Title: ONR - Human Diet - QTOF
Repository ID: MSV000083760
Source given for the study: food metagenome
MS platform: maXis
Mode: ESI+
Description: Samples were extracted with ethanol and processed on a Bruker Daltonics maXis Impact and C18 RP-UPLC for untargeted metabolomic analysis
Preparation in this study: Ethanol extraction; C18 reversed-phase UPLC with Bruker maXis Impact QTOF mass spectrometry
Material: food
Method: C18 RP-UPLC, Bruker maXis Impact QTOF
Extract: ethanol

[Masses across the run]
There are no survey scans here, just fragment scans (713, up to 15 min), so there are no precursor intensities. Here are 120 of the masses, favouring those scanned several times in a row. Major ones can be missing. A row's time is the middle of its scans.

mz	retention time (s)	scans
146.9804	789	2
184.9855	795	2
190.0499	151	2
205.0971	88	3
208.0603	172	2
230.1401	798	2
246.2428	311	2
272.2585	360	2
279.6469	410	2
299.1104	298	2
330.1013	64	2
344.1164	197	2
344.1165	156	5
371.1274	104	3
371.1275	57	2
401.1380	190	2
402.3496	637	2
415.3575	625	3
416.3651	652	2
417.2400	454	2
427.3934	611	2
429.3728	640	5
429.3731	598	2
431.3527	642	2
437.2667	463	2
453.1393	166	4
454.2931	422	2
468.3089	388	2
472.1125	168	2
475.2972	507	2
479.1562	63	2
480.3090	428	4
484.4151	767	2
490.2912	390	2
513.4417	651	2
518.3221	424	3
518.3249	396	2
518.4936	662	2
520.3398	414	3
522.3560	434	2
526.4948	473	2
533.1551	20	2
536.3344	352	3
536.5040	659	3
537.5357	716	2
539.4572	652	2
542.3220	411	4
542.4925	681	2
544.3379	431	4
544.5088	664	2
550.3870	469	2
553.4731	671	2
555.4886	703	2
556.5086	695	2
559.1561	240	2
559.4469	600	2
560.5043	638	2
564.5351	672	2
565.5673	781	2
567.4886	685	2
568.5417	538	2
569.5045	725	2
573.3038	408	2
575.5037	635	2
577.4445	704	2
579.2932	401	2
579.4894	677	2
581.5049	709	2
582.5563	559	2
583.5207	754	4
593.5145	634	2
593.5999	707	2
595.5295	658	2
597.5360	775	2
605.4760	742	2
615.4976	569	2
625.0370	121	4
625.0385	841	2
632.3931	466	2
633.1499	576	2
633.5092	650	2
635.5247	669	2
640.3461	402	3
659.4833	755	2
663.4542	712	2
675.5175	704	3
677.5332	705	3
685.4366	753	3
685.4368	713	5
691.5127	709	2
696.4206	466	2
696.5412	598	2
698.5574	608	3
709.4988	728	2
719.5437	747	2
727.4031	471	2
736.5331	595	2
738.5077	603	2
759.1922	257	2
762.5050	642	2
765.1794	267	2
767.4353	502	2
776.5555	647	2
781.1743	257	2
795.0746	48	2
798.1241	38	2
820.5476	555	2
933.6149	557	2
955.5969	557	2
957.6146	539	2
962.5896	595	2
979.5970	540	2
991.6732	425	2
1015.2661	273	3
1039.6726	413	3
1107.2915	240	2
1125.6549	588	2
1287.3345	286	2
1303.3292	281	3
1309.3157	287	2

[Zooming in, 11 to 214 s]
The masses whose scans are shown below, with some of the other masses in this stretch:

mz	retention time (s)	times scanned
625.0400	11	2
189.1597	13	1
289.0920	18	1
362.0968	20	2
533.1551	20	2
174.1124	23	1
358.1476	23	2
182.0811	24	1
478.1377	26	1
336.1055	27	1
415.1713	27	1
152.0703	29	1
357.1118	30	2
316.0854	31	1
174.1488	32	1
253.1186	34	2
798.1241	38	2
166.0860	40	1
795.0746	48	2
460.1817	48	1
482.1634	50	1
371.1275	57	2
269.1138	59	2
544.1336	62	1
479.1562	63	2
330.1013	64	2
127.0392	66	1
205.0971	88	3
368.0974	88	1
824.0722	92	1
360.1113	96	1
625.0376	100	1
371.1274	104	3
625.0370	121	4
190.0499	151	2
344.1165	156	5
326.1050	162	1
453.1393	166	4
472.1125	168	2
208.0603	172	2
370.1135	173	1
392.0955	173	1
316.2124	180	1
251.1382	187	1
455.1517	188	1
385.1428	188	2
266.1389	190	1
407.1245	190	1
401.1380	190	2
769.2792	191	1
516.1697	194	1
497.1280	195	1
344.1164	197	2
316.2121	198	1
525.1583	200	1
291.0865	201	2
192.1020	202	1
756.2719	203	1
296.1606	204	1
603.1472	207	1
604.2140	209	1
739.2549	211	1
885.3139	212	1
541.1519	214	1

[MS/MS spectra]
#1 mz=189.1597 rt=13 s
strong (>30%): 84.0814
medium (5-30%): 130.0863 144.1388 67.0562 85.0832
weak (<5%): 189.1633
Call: Composition C9H21N2O2+; not identified further. Class: Carboxylic acids and derivatives.
Peak formulas, by exact mass:
144.1388 C8H18NO+
130.0863 C6H12NO2+
84.0814 C5H10N+

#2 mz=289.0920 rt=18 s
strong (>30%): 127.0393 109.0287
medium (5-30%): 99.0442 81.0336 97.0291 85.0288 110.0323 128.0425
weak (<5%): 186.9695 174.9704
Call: Composition C12H17O8+; not identified further.
Peak formulas, by exact mass:
127.0393 C6H7O3+
109.0287 C6H5O2+
99.0442 C5H7O2+
97.0291 C5H5O2+
85.0288 C4H5O2+
81.0336 C5H5O+

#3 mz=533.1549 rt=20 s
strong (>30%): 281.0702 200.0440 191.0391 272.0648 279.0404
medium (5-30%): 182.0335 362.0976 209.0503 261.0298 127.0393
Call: Mass differences fit C12H20O10 to 209.0503. Small ions: 127.0393 C6H7O3+. No formula scored well. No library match.

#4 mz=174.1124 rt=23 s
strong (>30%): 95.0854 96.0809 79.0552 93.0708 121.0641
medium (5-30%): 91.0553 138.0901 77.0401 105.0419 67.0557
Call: C8H16NO3+; most likely C8H15NO3 as [M+H]+. No structure assigned.
Candidates for C8H15NO3 [M+H]+, with the chance of each:
NC(=O)CC1(O)CCC(O)CC1 (in silico) 0.16
2-(4-amino-1-hydroxycyclohexyl)acetic acid, NC1CCC(O)(CC(=O)O)CC1 0.06
something else 0.78
Peak formulas, by exact mass:
121.0641 C8H9O+
96.0809 C6H10N+
95.0854 C7H11+
93.0708 C7H9+
91.0553 C7H7+
79.0552 C6H7+

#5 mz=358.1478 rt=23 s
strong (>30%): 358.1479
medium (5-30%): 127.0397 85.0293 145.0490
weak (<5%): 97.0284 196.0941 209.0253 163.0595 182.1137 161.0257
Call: Mass differences fit C6H10O5 to 196.0941. Small ions: 127.0397 C6H7O3+, 97.0284 C5H5O2+. No formula scored well. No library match.

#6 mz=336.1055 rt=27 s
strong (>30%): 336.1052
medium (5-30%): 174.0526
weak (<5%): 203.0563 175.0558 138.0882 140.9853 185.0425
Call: Tentative composition C14H19NNaO7+.
Candidates for C14H19NO7 [M+Na]+, with the chance of each:
Cc1ccc(NC(=O)OC2OC(CO)C(O)C(O)C2O)cc1 0.22
CC(=O)Nc1cccc(OC2OC(CO)C(O)C(O)C2O)c1 0.17
CC(=O)N(OC1OC(CO)C(O)C(O)C1O)c1ccccc1 0.12
CC(=O)Nc1ccccc1OC1OC(CO)C(O)C(O)C1O 0.09
something else 0.40
Peak formulas, by exact mass:
336.1052 precursor
185.0425 C6H10NaO5+
174.0526 C8H9NNaO2+
138.0882 C6H13NNaO+

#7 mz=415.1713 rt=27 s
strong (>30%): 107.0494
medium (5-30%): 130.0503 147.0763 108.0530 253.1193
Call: Tentative formulas, best first: C18H27N2O9+ 0.73. Under C18H27N2O9+: fragment formulas: 253.1193 C12H17N2O4+, 147.0763 C5H11N2O3+, 130.0503 C5H8NO3+, 107.0494 C7H7O+. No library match.

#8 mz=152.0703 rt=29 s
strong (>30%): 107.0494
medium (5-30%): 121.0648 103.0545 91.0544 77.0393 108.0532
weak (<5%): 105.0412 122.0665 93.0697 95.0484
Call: Composition C8H10NO2+; not identified further.
Peak formulas, by exact mass:
107.0494 C7H7O+
91.0544 C7H7+
77.0393 C6H5+

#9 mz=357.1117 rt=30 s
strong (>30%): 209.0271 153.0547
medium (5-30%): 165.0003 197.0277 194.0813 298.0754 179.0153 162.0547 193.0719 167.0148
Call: C15H21N2O6S+; most likely C15H20N2O6S as [M+H]+. No structure assigned.
Peak formulas, by exact mass:
298.0754 C13H16NO5S+
209.0271 C10H9O3S+
197.0277 C9H9O3S+
194.0813 C10H12NO3+
179.0153 C9H7O2S+
165.0003 C8H5O2S+
162.0547 C9H8NO2+
153.0547 C8H9O3+

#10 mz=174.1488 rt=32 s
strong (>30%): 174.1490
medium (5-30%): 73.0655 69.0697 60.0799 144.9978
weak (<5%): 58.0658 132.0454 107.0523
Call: C9H20NO2+; most likely C9H19NO2 as [M+H]+. No structure assigned.
Peak formulas, by exact mass:
174.1490 precursor
73.0655 C4H9O+
69.0697 C5H9+
60.0799 C3H10N+
58.0658 C3H8N+

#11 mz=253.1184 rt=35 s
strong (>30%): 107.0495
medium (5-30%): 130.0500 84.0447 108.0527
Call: Tentatively NC(CCC(=O)NCc1ccccc1O)C(=O)O or a related isomer (C12H16N2O4, [M+H]+).
Peak formulas, by exact mass:
130.0500 C5H8NO3+
107.0495 C7H7O+
84.0447 C4H6NO+

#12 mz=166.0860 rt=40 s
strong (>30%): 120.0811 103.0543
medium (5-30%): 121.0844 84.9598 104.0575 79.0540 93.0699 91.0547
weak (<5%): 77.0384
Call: [M+H]+ of Phenylalanine (C9H11NO2); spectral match. NC(Cc1ccccc1)C(=O)O.
Peak formulas, by exact mass:
120.0811 C8H10N+ phenylalanine immonium
103.0543 C8H7+
93.0699 C7H9+ (*Cc1ccccc1)
91.0547 C7H7+ benzyl/tropylium
79.0540 C6H7+ (*c1ccccc1)

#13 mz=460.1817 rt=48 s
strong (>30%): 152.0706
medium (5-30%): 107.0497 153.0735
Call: Composition C20H30NO11+; not identified further.
Peak formulas, by exact mass:
152.0706 C8H10NO2+
107.0497 C7H7O+

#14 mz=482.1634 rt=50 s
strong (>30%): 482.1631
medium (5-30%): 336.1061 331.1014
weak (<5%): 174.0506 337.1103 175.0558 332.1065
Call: C20H29NNaO11+; most likely C20H29NO11 as [M+Na]+. No structure assigned. This ion alone may not settle the call.
Peak formulas, by exact mass:
482.1631 precursor
336.1061 C14H19NNaO7+

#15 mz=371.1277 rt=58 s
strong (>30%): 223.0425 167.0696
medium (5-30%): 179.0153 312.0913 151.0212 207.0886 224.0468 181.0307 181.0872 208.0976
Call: C16H23N2O6S+; most likely C16H22N2O6S as [M+H]+. No structure assigned.
Peak formulas, by exact mass:
312.0913 C14H18NO5S+
223.0425 C11H11O3S+
208.0976 C11H14NO3+
207.0886 C11H13NO3+•
179.0153 C9H7O2S+
167.0696 C9H11O3+
151.0212 C8H7OS+

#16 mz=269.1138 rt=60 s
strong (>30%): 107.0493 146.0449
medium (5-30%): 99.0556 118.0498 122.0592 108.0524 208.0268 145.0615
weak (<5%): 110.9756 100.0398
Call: C12H17N2O5+; most likely C12H16N2O5 as [M+H]+. No structure assigned.
Peak formulas, by exact mass:
146.0449 C5H8NO4+
145.0615 C5H9N2O3+
122.0592 C7H8NO+
118.0498 C4H8NO3+
107.0493 C7H7O+
100.0398 C4H6NO2+
99.0556 C4H7N2O+

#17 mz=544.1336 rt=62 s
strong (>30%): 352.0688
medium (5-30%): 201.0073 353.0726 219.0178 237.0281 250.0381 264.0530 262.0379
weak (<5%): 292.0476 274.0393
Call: Tentative formulas, best first: C19H30NO15S+ 0.69. Under C19H30NO15S+: assigned product ions: 352.0688 C12H18NO9S+, 292.0476 C10H14NO7S+, 274.0393 C10H12NO6S+, 264.0530 C9H14NO6S+, 262.0379 C9H12NO6S+, 250.0381 C8H12NO6S+, 219.0178 C4H11O8S+, 201.0073 C4H9O7S+. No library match.

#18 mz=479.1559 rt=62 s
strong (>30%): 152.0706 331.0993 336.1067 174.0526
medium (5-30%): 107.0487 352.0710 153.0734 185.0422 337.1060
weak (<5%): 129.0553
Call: Small ions: 152.0706 C8H10NO2+. No formula scored well. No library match.

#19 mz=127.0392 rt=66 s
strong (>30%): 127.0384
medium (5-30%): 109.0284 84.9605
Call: Tentative composition C6H7O3+. May be an in-source fragment.
Peak formulas, by exact mass:
127.0384 precursor
109.0284 C6H5O2+

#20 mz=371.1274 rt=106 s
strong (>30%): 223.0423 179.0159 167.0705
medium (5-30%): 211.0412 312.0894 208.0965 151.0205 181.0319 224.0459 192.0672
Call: C16H23N2O6S+; most likely C16H22N2O6S as [M+H]+. No structure assigned.
Peak formulas, by exact mass:
312.0894 C14H18NO5S+
223.0423 C11H11O3S+
208.0965 C11H14NO3+
181.0319 C9H9O2S+
179.0159 C9H7O2S+
167.0705 C9H11O3+
151.0205 C8H7OS+

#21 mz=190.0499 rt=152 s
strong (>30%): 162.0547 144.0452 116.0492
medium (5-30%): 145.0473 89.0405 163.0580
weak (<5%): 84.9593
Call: Neutral formula C10H7NO3 ([M+H]+); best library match Kynurenic acid, SMILES O=C(O)c1cc(O)c2ccccc2n1.
Peak formulas, by exact mass:
162.0547 C9H8NO2+
144.0452 C9H6NO+
116.0492 C8H6N+

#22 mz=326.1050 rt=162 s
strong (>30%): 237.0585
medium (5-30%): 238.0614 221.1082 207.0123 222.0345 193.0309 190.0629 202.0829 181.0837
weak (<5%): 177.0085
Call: Tentative composition C15H20NO5S+.
Peak formulas, by exact mass:
237.0585 C12H13O3S+
193.0309 C10H9O2S+

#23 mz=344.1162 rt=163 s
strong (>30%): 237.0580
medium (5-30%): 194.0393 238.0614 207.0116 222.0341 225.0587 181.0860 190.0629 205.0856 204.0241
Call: Reads as calcium adduct ion (CaC17H22NO4+).

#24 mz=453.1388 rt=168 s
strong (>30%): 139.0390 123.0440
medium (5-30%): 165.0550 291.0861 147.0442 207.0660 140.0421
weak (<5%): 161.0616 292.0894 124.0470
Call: Tentatively Catechin 7-O-glucopyranoside, OCC1OC(Oc2cc(O)c3c(c2)OC(c2ccc(O)c(O)c2)C(O)C3)C(O)C(O)C1O or a related isomer (C21H24O11, [M+H]+).
Peak formulas, by exact mass:
291.0861 C15H15O6+
207.0660 C11H11O4+
165.0550 C9H9O3+
147.0442 C9H7O2+
139.0390 C7H7O3+
123.0440 C7H7O2+

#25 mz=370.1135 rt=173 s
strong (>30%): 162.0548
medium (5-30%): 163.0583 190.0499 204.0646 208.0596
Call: C16H20NO9+; most likely C16H19NO9 as [M+H]+. No structure assigned.
Candidates for C16H19NO9 [M+H]+, with the chance of each:
7-hydroxy-2-oxindole-3-acetic acid beta-glucoside, O=C(O)CC1C(=O)Nc2c(OC3OC(CO)C(O)C(O)C3O)cccc21 0.11
something else 0.89
Peak formulas, by exact mass:
208.0596 C10H10NO4+
190.0499 C10H8NO3+
162.0548 C9H8NO2+

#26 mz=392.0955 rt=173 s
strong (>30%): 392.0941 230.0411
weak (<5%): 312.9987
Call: Elutes with scan 25, and the two masses fit one molecule, C16H19NO9, as [M+H]+ there and [M+Na]+ here. That would make the ion C16H19NNaO9+.

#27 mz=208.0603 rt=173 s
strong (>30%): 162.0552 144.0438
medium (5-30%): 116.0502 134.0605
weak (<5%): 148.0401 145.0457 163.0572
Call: Composition C10H10NO4+; not identified further. May be an in-source fragment.
Peak formulas, by exact mass:
162.0552 C9H8NO2+
148.0401 C8H6NO2+
144.0438 C9H6NO+
134.0605 C8H8NO+
116.0502 C8H6N+

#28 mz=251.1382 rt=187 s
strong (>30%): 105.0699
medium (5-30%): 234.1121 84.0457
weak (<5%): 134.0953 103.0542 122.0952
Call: C13H19N2O3+; most likely C13H18N2O3 as [M+H]+. No structure assigned.
Candidates for C13H18N2O3 [M+H]+, with the chance of each:
2-amino-5-oxo-5-(2-phenylethylamino)pentanoic acid, NC(CCC(=O)NCCc1ccccc1)C(=O)O (in silico) 0.23
something else 0.77
Peak formulas, by exact mass:
234.1121 C13H16NO3+
105.0699 C8H9+
103.0542 C8H7+

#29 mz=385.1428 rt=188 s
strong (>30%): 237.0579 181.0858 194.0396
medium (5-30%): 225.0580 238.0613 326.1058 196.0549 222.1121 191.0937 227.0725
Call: Tentative composition C17H25N2O6S+.
Peak formulas, by exact mass:
326.1058 C15H20NO5S+
237.0579 C12H13O3S+
225.0580 C11H13O3S+
222.1121 C12H16NO3+
196.0549 C10H12O2S+•
194.0396 C10H10O2S+•
181.0858 C10H13O3+

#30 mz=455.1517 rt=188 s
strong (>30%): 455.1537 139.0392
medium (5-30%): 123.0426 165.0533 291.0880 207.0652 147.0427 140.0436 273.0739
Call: Small ions: 139.0392 C7H7O3+. No formula scored well. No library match.

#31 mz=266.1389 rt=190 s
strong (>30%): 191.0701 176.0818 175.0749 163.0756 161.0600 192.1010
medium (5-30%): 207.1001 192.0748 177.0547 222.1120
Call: Tentative composition C14H20NO4+.
Peak formulas, by exact mass:
222.1120 C12H16NO3+
191.0701 C11H11O3+
177.0547 C10H9O3+
175.0749 C11H11O2+
163.0756 C10H11O2+
161.0600 C10H9O2+

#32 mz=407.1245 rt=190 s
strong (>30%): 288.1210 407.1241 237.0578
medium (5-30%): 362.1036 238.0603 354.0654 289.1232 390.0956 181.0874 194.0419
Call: Tentative composition C17H24N2NaO6S+. This ion alone may not settle the call.
Peak formulas, by exact mass:
407.1241 precursor
362.1036 C16H21NNaO5S+
288.1210 C14H19NNaO4+
237.0578 C12H13O3S+
194.0419 C7H9NNaO4+

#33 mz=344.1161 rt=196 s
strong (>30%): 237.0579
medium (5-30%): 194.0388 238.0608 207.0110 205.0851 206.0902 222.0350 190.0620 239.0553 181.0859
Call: Reads as calcium adduct ion (CaC17H22NO4+).

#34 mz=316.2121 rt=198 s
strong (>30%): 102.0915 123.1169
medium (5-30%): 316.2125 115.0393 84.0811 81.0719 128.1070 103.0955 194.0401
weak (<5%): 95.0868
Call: C16H30NO5+; most likely C16H29NO5 as [M+H]+. No structure assigned. Class: Fatty Acyls.
Candidates for C16H29NO5 [M+H]+, with the chance of each:
COC(=O)CCC(=O)OCCN1C(C)(C)CC(O)CC1(C)C 0.11
CC1(C)CC(OC(=O)CCCC(=O)O)CC(C)(C)N1CCO (in silico) 0.03
COC(=O)CCC(=O)OC1CC(C)(C)N(CCO)C(C)(C)C1 (in silico) 0.03
something else 0.83
Peak formulas, by exact mass:
316.2125 precursor
128.1070 C7H14NO+
123.1169 C9H15+
115.0393 C5H7O3+
102.0915 C5H12NO+
84.0811 C5H10N+

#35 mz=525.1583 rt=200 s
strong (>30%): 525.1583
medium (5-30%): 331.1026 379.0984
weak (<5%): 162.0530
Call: Tentative composition C22H30NaO13+.
Candidates for C22H30O13 [M+Na]+, with the chance of each:
Clemomandshuricoside B, COc1cc(C=CC(=O)OC2OC(COC3OC(C)C(O)C(O)C3O)C(O)C(O)C2O)ccc1O 0.33
COc1cc(C=CC(=O)O)ccc1OC1OC(COC2OC(C)C(O)C(O)C2O)C(O)C(O)C1O (in silico) 0.03
something else 0.64
Peak formulas, by exact mass:
525.1583 precursor
331.1026 C14H19O9+

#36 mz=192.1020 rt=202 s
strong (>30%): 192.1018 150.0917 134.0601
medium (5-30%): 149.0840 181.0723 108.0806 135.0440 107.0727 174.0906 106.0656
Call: Composition C11H14NO2+; not identified further.
Peak formulas, by exact mass:
192.1018 precursor
174.0906 C11H12NO+
150.0917 C9H12NO+
149.0840 C9H11NO+•
135.0440 C8H7O2+
134.0601 C8H8NO+
108.0806 C7H10N+
107.0727 C7H9N+•
106.0656 C7H8N+

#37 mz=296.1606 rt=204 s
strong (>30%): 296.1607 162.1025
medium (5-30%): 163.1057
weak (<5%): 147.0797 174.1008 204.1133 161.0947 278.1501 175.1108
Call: C14H22N3O4+; most likely C14H21N3O4 as [M+H]+. No structure assigned.
Candidates for C14H21N3O4 [M+H]+, with the chance of each:
Cc1cc2nc(N)n(CC(O)C(O)C(O)CO)c2cc1C (in silico) 0.19
something else 0.81
Peak formulas, by exact mass:
296.1607 precursor
204.1133 C11H14N3O+
162.1025 C9H12N3+
147.0797 C10H11O+

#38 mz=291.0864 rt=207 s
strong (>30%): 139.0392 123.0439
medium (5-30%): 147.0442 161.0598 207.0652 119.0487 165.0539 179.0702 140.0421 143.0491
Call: Putatively epicatechin (C15H14O6, [M+H]+): Oc1cc(O)c2c(c1)OC(c1ccc(O)c(O)c1)C(O)C2 The spectrum does not separate it from 3`,4,4`,5,7-Pentahydroxyflavan (Oc1cc(O)c2c(c1)OC(c1ccc(O)c(O)c1)CC2O).
Peak formulas, by exact mass:
207.0652 C11H11O4+
179.0702 C10H11O3+
165.0539 C9H9O3+
161.0598 C10H9O2+
147.0442 C9H7O2+
143.0491 C10H7O+
139.0392 C7H7O3+
123.0439 C7H7O2+
119.0487 C8H7O+

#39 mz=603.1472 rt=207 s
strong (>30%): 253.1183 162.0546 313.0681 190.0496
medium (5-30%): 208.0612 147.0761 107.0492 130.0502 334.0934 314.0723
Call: Composition C30H28NaO12+; not identified further. This ion alone may not settle the call. Much of the strong signal is not assigned to this ion.

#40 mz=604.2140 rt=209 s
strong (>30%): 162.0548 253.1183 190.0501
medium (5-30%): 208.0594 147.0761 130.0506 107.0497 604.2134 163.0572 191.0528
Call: Small ions: 147.0761 C5H11N2O3+, 130.0506 C5H8NO3+, 107.0497 C7H7O+. No formula scored well. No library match.

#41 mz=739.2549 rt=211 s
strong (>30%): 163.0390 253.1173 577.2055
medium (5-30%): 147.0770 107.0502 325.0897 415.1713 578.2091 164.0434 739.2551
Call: Small ions: 147.0770 C5H11N2O3+. No formula scored well. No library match.

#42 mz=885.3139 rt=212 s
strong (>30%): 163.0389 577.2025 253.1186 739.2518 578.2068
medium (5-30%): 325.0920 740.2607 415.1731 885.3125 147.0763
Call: Small ions: 147.0763 C5H11N2O3+. No formula scored well. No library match.

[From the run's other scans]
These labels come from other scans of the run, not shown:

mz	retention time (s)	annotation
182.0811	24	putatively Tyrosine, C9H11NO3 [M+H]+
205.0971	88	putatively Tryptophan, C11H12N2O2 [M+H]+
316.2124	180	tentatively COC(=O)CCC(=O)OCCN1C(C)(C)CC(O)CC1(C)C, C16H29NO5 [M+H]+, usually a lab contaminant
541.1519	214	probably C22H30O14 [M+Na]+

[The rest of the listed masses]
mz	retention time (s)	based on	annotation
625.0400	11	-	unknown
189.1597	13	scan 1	C9H21N2O2+
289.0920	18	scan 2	C12H17O8+
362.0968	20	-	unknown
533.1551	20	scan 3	unknown
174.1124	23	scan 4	probably C8H15NO3 [M+H]+
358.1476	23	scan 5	unknown
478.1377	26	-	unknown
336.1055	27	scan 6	tentatively C14H19NNaO7+
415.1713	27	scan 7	unknown
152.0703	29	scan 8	C8H10NO2+
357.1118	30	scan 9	probably C15H20N2O6S [M+H]+
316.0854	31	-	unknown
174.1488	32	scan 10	probably C9H19NO2 [M+H]+
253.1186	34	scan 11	tentatively NC(CCC(=O)NCc1ccccc1O)C(=O)O or an isomer, C12H16N2O4 [M+H]+
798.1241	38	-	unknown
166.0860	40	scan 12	putatively Phenylalanine, C9H11NO2 [M+H]+
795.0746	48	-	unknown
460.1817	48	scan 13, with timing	probably [M+H]+ of the molecule that gives 482.1634 (C20H29NO11)
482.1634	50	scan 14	probably C20H29NO11 [M+Na]+
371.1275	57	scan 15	probably C16H22N2O6S [M+H]+
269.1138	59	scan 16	probably C12H16N2O5 [M+H]+
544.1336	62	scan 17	unknown
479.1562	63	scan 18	unknown
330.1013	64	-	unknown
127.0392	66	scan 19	tentatively C6H7O3+
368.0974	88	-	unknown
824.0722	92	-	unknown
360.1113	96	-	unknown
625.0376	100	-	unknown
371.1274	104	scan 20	probably C16H22N2O6S [M+H]+
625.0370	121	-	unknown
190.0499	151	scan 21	putatively Kynurenic acid, C10H7NO3 [M+H]+
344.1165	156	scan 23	probably a calcium adduct ion
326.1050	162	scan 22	tentatively C15H20NO5S+
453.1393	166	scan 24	tentatively Catechin 7-O-glucopyranoside or an isomer, C21H24O11 [M+H]+
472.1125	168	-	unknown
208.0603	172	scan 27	C10H10NO4+
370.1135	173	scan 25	probably C16H19NO9 [M+H]+
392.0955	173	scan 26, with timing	probably [M+Na]+ of the molecule that gives 370.1135 (C16H19NO9)
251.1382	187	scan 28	probably C13H18N2O3 [M+H]+
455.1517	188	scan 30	unknown
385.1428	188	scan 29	tentatively C17H25N2O6S+
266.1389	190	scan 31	tentatively C14H20NO4+
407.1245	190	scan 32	tentatively C17H24N2NaO6S+
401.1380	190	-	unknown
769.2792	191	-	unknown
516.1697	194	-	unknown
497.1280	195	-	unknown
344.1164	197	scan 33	probably a calcium adduct ion
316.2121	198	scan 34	probably C16H29NO5 [M+H]+
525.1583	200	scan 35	tentatively C22H30NaO13+
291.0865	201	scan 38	putatively epicatechin or an isomer, C15H14O6 [M+H]+
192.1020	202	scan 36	C11H14NO2+
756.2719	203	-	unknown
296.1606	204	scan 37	probably C14H21N3O4 [M+H]+
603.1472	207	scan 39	probably C30H28NaO12+ (the spectrum may be mixed)
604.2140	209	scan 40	unknown
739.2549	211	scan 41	unknown
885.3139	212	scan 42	unknown

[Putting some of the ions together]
- At 50 s, 2 masses probably come from one molecule, C20H29NO11: 482.1634 [M+Na]+ and 460.1817 [M+H]+.
- At 173 s, 2 masses probably come from one molecule, C16H19NO9: 370.1135 [M+H]+ and 392.0955 [M+Na]+.